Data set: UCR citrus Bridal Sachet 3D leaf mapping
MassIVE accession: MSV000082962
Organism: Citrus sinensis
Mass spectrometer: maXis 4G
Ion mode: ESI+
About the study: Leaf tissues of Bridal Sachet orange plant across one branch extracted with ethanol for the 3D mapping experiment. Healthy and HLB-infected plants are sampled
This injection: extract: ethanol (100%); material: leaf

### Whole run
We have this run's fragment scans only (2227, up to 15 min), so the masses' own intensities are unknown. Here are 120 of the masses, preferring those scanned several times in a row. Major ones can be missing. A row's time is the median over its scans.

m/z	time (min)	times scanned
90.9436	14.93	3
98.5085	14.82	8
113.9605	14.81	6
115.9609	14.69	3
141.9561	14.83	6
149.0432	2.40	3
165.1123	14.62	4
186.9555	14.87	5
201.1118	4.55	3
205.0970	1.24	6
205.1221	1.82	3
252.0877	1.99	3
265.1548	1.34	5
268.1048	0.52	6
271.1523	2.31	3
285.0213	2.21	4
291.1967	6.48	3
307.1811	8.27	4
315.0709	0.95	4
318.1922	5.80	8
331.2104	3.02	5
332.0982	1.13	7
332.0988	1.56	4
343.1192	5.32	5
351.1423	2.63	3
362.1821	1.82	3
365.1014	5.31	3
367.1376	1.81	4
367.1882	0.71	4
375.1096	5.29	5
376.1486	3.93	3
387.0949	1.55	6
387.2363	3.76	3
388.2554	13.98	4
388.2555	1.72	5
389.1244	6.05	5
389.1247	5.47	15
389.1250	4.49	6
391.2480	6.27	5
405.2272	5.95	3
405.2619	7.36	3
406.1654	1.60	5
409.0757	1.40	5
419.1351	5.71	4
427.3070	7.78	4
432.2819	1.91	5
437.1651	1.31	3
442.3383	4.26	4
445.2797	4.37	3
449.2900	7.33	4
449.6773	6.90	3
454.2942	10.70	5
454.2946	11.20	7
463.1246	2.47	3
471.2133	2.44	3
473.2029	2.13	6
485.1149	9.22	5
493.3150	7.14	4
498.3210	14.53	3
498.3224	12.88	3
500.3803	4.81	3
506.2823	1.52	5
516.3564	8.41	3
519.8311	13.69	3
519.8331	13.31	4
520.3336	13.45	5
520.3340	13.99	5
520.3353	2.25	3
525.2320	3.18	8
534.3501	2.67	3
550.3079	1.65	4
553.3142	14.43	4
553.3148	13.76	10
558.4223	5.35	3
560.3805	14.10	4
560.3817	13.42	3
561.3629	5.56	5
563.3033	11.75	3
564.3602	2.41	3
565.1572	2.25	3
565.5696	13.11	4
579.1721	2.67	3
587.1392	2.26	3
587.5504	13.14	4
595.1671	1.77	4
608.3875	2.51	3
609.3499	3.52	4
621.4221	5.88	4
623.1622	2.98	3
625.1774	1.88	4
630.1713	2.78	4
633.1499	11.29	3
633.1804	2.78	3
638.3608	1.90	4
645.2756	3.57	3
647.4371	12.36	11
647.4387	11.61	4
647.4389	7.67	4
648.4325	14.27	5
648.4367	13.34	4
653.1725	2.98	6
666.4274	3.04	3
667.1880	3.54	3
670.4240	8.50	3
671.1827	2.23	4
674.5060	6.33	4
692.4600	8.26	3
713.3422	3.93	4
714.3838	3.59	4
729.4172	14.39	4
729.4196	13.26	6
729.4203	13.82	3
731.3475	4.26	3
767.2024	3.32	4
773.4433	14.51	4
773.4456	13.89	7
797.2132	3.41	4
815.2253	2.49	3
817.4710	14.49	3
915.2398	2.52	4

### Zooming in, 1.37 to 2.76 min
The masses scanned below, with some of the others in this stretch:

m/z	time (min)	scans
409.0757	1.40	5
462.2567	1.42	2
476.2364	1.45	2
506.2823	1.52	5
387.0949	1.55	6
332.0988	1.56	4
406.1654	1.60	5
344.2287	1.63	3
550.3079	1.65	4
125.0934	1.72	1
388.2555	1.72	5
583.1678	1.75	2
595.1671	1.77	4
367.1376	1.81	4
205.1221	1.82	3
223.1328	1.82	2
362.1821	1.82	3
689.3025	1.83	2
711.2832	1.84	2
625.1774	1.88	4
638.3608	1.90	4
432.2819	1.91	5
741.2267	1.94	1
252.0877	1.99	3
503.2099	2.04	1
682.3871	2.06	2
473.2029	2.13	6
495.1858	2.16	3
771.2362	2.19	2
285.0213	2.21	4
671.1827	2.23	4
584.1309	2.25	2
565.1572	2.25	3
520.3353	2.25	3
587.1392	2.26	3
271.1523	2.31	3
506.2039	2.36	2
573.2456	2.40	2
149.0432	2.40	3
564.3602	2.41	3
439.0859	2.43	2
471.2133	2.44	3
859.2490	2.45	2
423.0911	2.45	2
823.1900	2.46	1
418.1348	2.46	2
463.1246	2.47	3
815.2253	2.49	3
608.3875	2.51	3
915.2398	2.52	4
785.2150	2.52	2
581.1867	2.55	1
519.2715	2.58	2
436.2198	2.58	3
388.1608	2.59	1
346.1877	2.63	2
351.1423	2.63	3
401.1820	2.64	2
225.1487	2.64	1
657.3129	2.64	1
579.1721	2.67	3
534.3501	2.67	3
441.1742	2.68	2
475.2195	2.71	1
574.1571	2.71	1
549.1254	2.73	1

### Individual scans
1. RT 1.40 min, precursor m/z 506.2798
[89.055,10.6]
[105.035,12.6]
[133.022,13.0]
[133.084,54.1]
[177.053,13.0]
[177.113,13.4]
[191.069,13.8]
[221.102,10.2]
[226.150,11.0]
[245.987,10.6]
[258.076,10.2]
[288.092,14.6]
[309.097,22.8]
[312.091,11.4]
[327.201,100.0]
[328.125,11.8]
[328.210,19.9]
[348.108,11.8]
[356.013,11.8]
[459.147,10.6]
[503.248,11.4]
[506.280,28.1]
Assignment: Likely formula C20H40O13 ([M+NH4]+, ion C20H44NO13+). This scan alone may not settle the call.
Fragment ions:
506.280 = precursor
328.210 = C17H30NO5+
327.201 = C14H31O8+
288.092 = C8H18NO10+
258.076 = C14H12NO4+
221.102 = C9H17O6+
191.069 = C11H11O3+
177.113 = C8H17O4+
177.053 = C10H9O3+
133.084 = C6H13O3+
Chance of each structure for C20H40O13 [M+NH4]+:
OCCOCCOCCOCCOCCOCCOCCOC1OC(CO)C(O)C(O)C1O (in silico): 0.16
none of these: 0.84

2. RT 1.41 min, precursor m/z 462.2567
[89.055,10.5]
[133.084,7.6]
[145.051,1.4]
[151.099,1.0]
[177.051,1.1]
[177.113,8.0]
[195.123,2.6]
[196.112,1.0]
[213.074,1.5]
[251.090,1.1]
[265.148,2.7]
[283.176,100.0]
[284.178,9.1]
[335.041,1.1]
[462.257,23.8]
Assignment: The ion is C18H40NO12+.
Fragment ions:
462.257 = precursor
177.113 = C8H17O4+
133.084 = C6H13O3+

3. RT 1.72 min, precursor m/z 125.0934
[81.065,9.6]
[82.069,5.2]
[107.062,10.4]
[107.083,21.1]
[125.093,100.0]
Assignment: Best ion formula, uncertain: C6H14NaO+.

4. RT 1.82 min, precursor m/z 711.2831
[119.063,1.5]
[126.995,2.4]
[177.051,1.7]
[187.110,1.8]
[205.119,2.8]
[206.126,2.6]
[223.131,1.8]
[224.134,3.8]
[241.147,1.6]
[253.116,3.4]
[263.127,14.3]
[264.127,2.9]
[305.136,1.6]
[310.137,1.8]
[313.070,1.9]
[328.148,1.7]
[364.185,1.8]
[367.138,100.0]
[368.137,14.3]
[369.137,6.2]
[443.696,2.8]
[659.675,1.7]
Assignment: The ion is C32H48NaO16+.

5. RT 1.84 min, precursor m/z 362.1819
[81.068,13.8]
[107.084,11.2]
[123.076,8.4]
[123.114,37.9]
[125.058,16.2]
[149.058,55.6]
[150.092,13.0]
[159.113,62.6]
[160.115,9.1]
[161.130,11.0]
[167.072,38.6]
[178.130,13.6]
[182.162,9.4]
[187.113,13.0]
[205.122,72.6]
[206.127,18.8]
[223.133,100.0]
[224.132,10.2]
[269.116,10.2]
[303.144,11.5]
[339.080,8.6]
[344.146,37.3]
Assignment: The ion is C16H28NO8+.
Fragment ions:
303.144 = C14H23O7+
223.133 = C13H19O3+
205.122 = C13H17O2+
150.092 = C9H12NO+
149.058 = C9H9O2+
125.058 = C7H9O2+
107.084 = C8H11+

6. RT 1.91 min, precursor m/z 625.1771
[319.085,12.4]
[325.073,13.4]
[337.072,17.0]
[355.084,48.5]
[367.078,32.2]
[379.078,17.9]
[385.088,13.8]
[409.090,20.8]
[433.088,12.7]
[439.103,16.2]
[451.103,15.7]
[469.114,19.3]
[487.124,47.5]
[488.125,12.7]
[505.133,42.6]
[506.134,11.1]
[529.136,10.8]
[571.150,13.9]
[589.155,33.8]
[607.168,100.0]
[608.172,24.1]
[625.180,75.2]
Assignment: The ion is C28H33O16+. This scan alone may not settle the call.
Fragment ions:
625.180 = precursor
607.168 = C28H31O15+
589.155 = C28H29O14+
529.136 = C26H25O12+
505.133 = C24H25O12+
469.114 = C17H25O15+
451.103 = C17H23O14+
439.103 = C16H23O14+
385.088 = C20H17O8+
367.078 = C20H15O7+
355.084 = C12H19O12+
337.072 = C19H13O6+
325.073 = C11H17O11+
319.085 = C9H19O12+

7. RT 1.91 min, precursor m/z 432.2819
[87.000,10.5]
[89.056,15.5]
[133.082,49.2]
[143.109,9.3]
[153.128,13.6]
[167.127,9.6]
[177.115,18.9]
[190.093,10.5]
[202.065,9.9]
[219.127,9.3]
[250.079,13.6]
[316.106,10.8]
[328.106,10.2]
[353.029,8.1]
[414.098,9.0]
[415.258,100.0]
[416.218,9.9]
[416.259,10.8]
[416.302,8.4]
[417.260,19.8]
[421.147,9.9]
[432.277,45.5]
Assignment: Best ion formula, uncertain: C18H42NO10+. This scan alone may not settle the call.

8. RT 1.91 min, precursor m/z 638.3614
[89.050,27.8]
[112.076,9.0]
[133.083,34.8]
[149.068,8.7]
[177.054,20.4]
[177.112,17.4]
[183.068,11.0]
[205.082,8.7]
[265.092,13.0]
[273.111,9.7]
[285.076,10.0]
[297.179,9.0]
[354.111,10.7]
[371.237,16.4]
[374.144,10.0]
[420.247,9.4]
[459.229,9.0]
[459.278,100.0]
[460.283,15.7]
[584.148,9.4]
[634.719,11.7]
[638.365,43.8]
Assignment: Likely formula C26H52O16 ([M+NH4]+, ion C26H56NO16+). This scan alone may not settle the call.
Fragment ions:
459.278 = C20H43O11+
285.076 = C16H13O5+
273.111 = C16H17O4+
265.092 = C10H17O8+
177.112 = C8H17O4+
177.054 = C10H9O3+
Chance of each structure for C26H52O16 [M+NH4]+:
OCCOCCOCCOCCOCCOCCOCCOCCOCCOCCOC1OC(CO)C(O)C(O)C1O (in silico): 0.19
none of these: 0.81

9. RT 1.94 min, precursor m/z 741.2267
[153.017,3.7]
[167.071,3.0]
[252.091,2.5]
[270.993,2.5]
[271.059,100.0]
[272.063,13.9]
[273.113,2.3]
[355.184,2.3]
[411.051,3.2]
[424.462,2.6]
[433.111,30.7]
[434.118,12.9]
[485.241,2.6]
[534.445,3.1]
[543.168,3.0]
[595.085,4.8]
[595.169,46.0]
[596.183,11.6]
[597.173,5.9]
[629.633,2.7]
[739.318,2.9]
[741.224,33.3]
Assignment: Likely formula C33H40O19 ([M+H]+, ion C33H41O19+).
Fragment ions:
741.224 = precursor
595.169 = C27H31O15+
433.111 = C21H21O10+
271.059 = C15H11O5+

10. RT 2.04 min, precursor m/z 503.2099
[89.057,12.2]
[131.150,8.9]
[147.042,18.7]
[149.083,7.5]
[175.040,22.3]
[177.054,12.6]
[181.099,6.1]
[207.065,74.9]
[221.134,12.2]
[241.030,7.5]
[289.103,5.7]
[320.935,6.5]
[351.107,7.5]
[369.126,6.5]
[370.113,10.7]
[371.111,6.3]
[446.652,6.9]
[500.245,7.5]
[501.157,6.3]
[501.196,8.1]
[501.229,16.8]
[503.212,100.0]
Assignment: The ion is C21H36NaO12+. This ion alone may not settle the call.
Fragment ions:
503.212 = precursor
221.134 = C17H17+
207.065 = C11H11O4+
177.054 = C10H9O3+
175.040 = C10H7O3+
147.042 = C7H8NaO2+

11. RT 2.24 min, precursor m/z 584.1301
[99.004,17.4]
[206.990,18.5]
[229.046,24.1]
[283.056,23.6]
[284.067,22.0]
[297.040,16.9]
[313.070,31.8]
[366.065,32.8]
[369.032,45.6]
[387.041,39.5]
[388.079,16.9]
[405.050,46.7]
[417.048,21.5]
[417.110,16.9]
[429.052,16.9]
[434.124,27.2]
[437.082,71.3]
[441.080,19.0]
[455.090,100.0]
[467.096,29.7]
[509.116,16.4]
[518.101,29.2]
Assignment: Formula candidates: C33H23NNaO8+, score 0.09. Losses from the precursor: C5H7NO3 to 455.090.

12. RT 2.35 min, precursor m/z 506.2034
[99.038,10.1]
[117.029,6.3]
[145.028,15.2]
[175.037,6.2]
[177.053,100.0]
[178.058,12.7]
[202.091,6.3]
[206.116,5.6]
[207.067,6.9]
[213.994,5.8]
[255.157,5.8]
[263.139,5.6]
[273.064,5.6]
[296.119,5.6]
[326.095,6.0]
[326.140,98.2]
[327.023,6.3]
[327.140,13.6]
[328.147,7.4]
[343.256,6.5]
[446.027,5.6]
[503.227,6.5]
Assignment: Likely formula C25H31NO10 ([M+H]+, ion C25H32NO10+).
Fragment ions:
327.140 = C16H23O7+
326.140 = C19H20NO4+
255.157 = C14H23O4+
206.116 = C12H16NO2+
177.053 = C10H9O3+
175.037 = C10H7O3+
145.028 = C9H5O2+

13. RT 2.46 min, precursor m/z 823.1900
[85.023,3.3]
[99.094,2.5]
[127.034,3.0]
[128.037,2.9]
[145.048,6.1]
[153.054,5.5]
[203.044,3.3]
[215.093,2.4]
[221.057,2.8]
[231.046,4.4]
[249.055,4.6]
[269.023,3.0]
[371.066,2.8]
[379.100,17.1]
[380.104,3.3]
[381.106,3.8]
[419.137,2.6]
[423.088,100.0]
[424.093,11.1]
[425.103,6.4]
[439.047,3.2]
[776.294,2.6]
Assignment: The ion is C34H40NaO22+.
Fragment ions:
231.046 = C7H12NaO7+
153.054 = C8H9O3+

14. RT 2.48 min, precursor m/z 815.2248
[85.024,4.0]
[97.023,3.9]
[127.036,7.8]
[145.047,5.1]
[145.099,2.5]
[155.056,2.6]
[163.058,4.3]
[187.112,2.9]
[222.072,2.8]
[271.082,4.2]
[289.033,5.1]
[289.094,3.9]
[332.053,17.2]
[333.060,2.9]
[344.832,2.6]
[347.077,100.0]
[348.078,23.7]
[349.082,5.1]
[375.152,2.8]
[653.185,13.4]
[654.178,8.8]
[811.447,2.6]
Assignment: Likely formula C35H42O22 ([M+H]+, ion C35H43O22+).
Fragment ions:
347.077 = C17H15O8+
289.033 = C14H9O7+
271.082 = C12H15O7+
163.058 = C6H11O5+
Chance of each structure for C35H42O22 [M+H]+:
COc1cc(-c2oc3c(OC)c(O)cc(O)c3c(=O)c2OC2OC(COC(=O)CC(C)(O)CC(=O)OC3OC(CO)C(O)C(O)C3O)C(O)C(O)C2O)ccc1O: 0.16
none of these: 0.84

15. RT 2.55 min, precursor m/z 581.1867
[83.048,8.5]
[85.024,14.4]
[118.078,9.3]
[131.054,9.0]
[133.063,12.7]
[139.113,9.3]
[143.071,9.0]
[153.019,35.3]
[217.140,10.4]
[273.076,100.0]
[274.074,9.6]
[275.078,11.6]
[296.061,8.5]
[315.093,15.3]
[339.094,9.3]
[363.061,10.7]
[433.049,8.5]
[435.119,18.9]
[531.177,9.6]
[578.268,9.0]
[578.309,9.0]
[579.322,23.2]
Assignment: The ion is C27H33O14+.
Fragment ions:
339.094 = C12H19O11+
315.093 = C10H19O11+
273.076 = C15H13O5+
143.071 = C7H11O3+
139.113 = C9H15O+
133.063 = C9H9O+
83.048 = C5H7O+
Chance of each structure for C27H32O14 [M+H]+:
CC1OC(Oc2cc(O)c3c(c2)OC(c2ccc(O)cc2)CC3=O)C(OC2OC(CO)C(O)C(O)C2O)C(O)C1O: 0.07
Naringenin-7-O-rutinoside, CC1OC(OCC2OC(Oc3cc(O)c4c(c3)OC(c3ccc(O)cc3)CC4=O)C(O)C(O)C2O)C(O)C(O)C1O: 0.05
none of these: 0.88

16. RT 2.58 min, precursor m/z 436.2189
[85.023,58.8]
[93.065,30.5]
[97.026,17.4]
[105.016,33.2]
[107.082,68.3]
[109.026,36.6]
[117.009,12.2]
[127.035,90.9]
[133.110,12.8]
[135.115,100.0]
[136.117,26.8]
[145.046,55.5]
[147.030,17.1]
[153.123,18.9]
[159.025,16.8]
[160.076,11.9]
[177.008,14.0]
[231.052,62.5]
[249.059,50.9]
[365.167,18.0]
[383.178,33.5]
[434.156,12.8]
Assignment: The ion is C19H34NO10+. Much of the strong signal is not assigned to this ion.

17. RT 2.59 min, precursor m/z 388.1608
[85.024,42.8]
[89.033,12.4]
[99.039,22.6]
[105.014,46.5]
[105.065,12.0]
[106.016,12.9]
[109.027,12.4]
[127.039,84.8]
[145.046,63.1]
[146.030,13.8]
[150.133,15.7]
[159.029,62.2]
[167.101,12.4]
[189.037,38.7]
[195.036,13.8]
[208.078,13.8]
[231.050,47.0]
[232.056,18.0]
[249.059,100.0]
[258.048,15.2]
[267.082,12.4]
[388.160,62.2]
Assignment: Likely formula C17H22O9 ([M+NH4]+, ion C17H26NO9+). Class: Organooxygen compounds. This scan alone may not settle the call.
Fragment ions:
388.160 = precursor
249.059 = C9H13O8+
231.050 = C9H11O7+
159.029 = C6H7O5+
127.039 = C6H7O3+
109.027 = C6H5O2+
Chance of each structure for C17H22O9 [M+NH4]+:
O=C(O)CC(=O)OCC1OC(OCCc2ccccc2)C(O)C(O)C1O (in silico): 0.17
none of these: 0.83

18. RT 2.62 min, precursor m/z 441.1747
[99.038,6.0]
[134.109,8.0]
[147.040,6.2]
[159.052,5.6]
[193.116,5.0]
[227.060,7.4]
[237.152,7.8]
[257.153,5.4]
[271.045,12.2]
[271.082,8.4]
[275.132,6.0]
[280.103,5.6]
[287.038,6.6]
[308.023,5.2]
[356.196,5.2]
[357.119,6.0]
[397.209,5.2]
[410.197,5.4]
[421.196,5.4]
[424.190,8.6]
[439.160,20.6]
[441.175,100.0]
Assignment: Best ion formula, uncertain: C19H30NaO10+. This scan alone may not settle the call.

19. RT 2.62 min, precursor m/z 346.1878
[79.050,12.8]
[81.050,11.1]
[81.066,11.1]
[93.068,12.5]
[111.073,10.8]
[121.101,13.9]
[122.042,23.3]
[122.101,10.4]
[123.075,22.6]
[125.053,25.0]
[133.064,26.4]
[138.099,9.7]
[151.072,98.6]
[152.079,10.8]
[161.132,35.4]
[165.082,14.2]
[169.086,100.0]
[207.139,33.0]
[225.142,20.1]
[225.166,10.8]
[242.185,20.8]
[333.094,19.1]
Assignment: Best ion formula, uncertain: C16H28NO7+. This scan alone may not settle the call. Much of the strong signal is not assigned to this ion.

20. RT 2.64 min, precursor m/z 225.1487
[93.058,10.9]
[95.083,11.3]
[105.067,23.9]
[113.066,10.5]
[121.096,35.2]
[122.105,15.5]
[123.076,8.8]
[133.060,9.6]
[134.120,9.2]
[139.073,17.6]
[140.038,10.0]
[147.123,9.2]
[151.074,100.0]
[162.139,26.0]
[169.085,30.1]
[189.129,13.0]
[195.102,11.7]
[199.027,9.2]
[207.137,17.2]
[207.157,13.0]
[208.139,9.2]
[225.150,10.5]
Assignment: Best ion formula, uncertain: C13H21O3+.
Fragment ions:
225.150 = precursor
207.137 = C13H19O2+
195.102 = C11H15O3+
169.085 = C9H13O3+
151.074 = C9H11O2+

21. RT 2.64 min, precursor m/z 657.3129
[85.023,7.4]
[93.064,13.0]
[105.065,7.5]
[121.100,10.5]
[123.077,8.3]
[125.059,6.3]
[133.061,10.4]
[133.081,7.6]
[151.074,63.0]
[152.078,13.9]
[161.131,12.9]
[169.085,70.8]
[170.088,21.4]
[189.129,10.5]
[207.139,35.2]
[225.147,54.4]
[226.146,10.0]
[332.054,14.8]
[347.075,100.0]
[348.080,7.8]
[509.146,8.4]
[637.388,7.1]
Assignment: Best ion formula, uncertain: C32H49O14+.
Fragment ions:
347.075 = C17H15O8+
225.147 = C13H21O3+
169.085 = C9H13O3+
161.131 = C12H17+
151.074 = C9H11O2+
125.059 = C7H9O2+
121.100 = C9H13+

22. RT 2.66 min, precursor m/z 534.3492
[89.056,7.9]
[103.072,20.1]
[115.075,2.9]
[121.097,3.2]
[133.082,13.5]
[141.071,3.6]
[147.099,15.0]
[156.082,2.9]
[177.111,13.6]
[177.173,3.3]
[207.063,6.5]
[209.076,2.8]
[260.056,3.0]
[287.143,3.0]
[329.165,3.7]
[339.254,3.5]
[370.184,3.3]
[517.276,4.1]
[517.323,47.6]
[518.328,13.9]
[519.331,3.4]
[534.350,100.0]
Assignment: Likely formula C23H48O12 ([M+NH4]+, ion C23H52NO12+).

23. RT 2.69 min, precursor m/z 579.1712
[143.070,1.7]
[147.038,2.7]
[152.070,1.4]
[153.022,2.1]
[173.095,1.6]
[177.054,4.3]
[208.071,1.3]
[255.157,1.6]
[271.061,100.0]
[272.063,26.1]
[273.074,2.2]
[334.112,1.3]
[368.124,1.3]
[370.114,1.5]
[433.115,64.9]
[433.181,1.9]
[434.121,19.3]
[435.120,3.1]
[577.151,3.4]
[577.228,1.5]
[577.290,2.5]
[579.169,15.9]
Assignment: Tentatively Isorhoifolin, CC1OC(OCC2OC(Oc3cc(O)c4c(=O)cc(-c5ccc(O)cc5)oc4c3)C(O)C(O)C2O)C(O)C(O)C1O or a related isomer (C27H30O14, [M+H]+).
Fragment ions:
579.169 = precursor
433.115 = C21H21O10+
271.061 = C15H11O5+
177.054 = C10H9O3+

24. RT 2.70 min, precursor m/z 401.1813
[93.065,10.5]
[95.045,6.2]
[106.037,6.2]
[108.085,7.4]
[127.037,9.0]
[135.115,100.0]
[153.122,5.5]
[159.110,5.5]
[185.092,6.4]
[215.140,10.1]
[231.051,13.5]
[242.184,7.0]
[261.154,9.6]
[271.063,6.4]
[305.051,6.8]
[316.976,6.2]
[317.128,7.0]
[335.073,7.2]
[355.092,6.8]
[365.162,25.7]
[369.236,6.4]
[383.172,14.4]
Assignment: The ion is C19H29O9+. This scan alone may not settle the call. Much of the strong signal is not assigned to this ion.

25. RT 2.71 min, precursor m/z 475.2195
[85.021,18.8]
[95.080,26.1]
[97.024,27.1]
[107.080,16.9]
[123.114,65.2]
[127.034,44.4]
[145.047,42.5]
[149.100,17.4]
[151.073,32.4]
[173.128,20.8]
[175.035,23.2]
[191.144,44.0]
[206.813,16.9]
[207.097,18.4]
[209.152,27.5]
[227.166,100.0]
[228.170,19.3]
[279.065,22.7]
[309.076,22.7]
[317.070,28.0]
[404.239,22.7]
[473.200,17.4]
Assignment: Best ion formula, uncertain: C22H35O11+. This scan alone may not settle the call. Much of the strong signal is not assigned to this ion.

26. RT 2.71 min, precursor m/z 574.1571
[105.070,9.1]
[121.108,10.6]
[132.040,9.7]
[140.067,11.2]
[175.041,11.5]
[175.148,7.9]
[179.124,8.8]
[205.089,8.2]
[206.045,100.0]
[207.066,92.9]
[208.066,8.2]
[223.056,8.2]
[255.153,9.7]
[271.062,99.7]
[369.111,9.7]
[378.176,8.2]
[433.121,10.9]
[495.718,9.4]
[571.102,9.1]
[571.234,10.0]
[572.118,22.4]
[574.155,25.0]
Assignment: Likely formula C27H27NO13 ([M+H]+, ion C27H28NO13+). Class: Organooxygen compounds. This scan alone may not settle the call.
Fragment ions:
574.155 = precursor
369.111 = C24H17O4+
207.066 = C11H11O4+
206.045 = C10H8NO4+
175.148 = C13H19+
105.070 = C8H9+

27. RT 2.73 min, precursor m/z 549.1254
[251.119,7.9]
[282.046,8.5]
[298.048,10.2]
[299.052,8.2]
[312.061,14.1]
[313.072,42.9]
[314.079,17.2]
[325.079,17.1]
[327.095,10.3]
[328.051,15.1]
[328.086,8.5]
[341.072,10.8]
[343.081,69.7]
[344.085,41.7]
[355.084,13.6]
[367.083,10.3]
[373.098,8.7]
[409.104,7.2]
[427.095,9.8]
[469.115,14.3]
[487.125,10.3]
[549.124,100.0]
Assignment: Best ion formula, uncertain: C25H25O14+.
Fragment ions:
549.124 = precursor
487.125 = C24H23O11+
469.115 = C24H21O10+
343.081 = C18H15O7+
341.072 = C11H17O12+
313.072 = C17H13O6+
299.052 = C16H11O6+

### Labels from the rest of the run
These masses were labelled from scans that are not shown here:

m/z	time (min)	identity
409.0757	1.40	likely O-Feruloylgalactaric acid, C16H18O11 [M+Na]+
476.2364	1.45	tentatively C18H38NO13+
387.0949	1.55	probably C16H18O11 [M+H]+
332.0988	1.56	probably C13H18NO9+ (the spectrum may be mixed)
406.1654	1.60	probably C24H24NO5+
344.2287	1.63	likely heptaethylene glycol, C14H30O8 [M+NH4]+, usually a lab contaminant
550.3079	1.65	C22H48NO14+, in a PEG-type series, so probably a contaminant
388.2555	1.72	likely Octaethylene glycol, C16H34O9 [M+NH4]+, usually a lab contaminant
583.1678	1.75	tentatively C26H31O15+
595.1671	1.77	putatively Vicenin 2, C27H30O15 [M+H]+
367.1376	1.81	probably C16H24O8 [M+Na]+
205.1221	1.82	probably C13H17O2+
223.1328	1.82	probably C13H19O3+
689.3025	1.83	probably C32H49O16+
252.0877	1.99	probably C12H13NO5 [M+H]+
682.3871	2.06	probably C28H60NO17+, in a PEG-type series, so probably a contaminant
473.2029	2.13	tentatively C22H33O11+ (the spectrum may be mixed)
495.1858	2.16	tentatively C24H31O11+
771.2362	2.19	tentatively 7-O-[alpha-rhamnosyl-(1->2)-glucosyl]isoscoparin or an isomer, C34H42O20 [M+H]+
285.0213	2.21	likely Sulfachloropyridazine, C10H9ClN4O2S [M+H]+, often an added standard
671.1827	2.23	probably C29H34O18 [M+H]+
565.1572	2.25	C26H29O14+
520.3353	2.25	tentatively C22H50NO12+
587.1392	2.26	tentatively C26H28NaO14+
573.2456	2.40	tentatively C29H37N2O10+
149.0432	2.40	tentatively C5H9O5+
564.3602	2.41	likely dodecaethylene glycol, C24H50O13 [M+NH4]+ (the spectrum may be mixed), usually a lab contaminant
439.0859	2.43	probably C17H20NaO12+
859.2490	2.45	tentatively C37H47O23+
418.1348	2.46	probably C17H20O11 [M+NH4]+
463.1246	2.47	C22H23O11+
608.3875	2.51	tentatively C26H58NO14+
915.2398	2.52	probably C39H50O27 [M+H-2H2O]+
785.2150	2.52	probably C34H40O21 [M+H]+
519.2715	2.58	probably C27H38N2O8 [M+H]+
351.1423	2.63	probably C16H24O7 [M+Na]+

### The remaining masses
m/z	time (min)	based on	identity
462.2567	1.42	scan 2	C18H40NO12+, in a PEG-type series, so probably a contaminant
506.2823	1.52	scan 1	probably C20H40O13 [M+NH4]+, in a PEG-type series, so probably a contaminant
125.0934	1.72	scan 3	tentatively C6H14NaO+
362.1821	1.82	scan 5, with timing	probably [M+NH4]+ of the molecule that gives 367.1376 (C16H24O8)
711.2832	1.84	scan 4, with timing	probably [2M+Na]+ of the molecule that gives 367.1376 (C16H24O8)
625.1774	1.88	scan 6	probably C28H33O16+
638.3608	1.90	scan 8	probably C26H52O16 [M+NH4]+, in a PEG-type series, so probably a contaminant
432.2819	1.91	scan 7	tentatively C18H42NO10+
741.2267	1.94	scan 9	probably C33H40O19 [M+H]+
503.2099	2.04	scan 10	probably C21H36NaO12+
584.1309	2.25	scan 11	no label
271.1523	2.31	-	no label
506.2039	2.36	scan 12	probably C25H31NO10 [M+H]+
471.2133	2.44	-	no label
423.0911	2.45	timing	probably [M+Na]+ of the molecule that gives 418.1348 (C17H20O11)
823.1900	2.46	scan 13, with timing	probably [2M+Na]+ of the molecule that gives 418.1348 (C17H20O11)
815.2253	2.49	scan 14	probably C35H42O22 [M+H]+
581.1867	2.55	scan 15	C27H33O14+
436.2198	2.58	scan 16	probably C19H34NO10+ (the spectrum may be mixed)
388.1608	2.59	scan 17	probably C17H22O9 [M+NH4]+
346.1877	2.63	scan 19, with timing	probably [M+NH4]+ of the molecule that gives 351.1423 (C16H24O7)
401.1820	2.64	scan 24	probably C19H29O9+ (the spectrum may be mixed)
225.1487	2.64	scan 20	tentatively C13H21O3+
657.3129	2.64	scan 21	tentatively C32H49O14+
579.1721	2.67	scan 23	tentatively Isorhoifolin or an isomer, C27H30O14 [M+H]+
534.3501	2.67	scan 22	probably C23H48O12 [M+NH4]+, in a PEG-type series, so probably a contaminant
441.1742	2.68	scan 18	tentatively C19H30NaO10+
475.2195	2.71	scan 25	tentatively C22H35O11+ (the spectrum may be mixed)
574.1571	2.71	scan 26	probably C27H27NO13 [M+H]+
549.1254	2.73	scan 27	tentatively C25H25O14+

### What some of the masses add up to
- At 1.81 min, 3 masses probably come from one molecule, C16H24O8: 367.1376 [M+Na]+, 362.1821 [M+NH4]+ and 711.2832 [2M+Na]+.
- At 2.46 min, 3 masses probably come from one molecule, C17H20O11: 418.1348 [M+NH4]+, 423.0911 [M+Na]+ and 823.1900 [2M+Na]+.
- At 2.63 min, 2 masses probably come from one molecule, C16H24O7: 351.1423 [M+Na]+ and 346.1877 [M+NH4]+.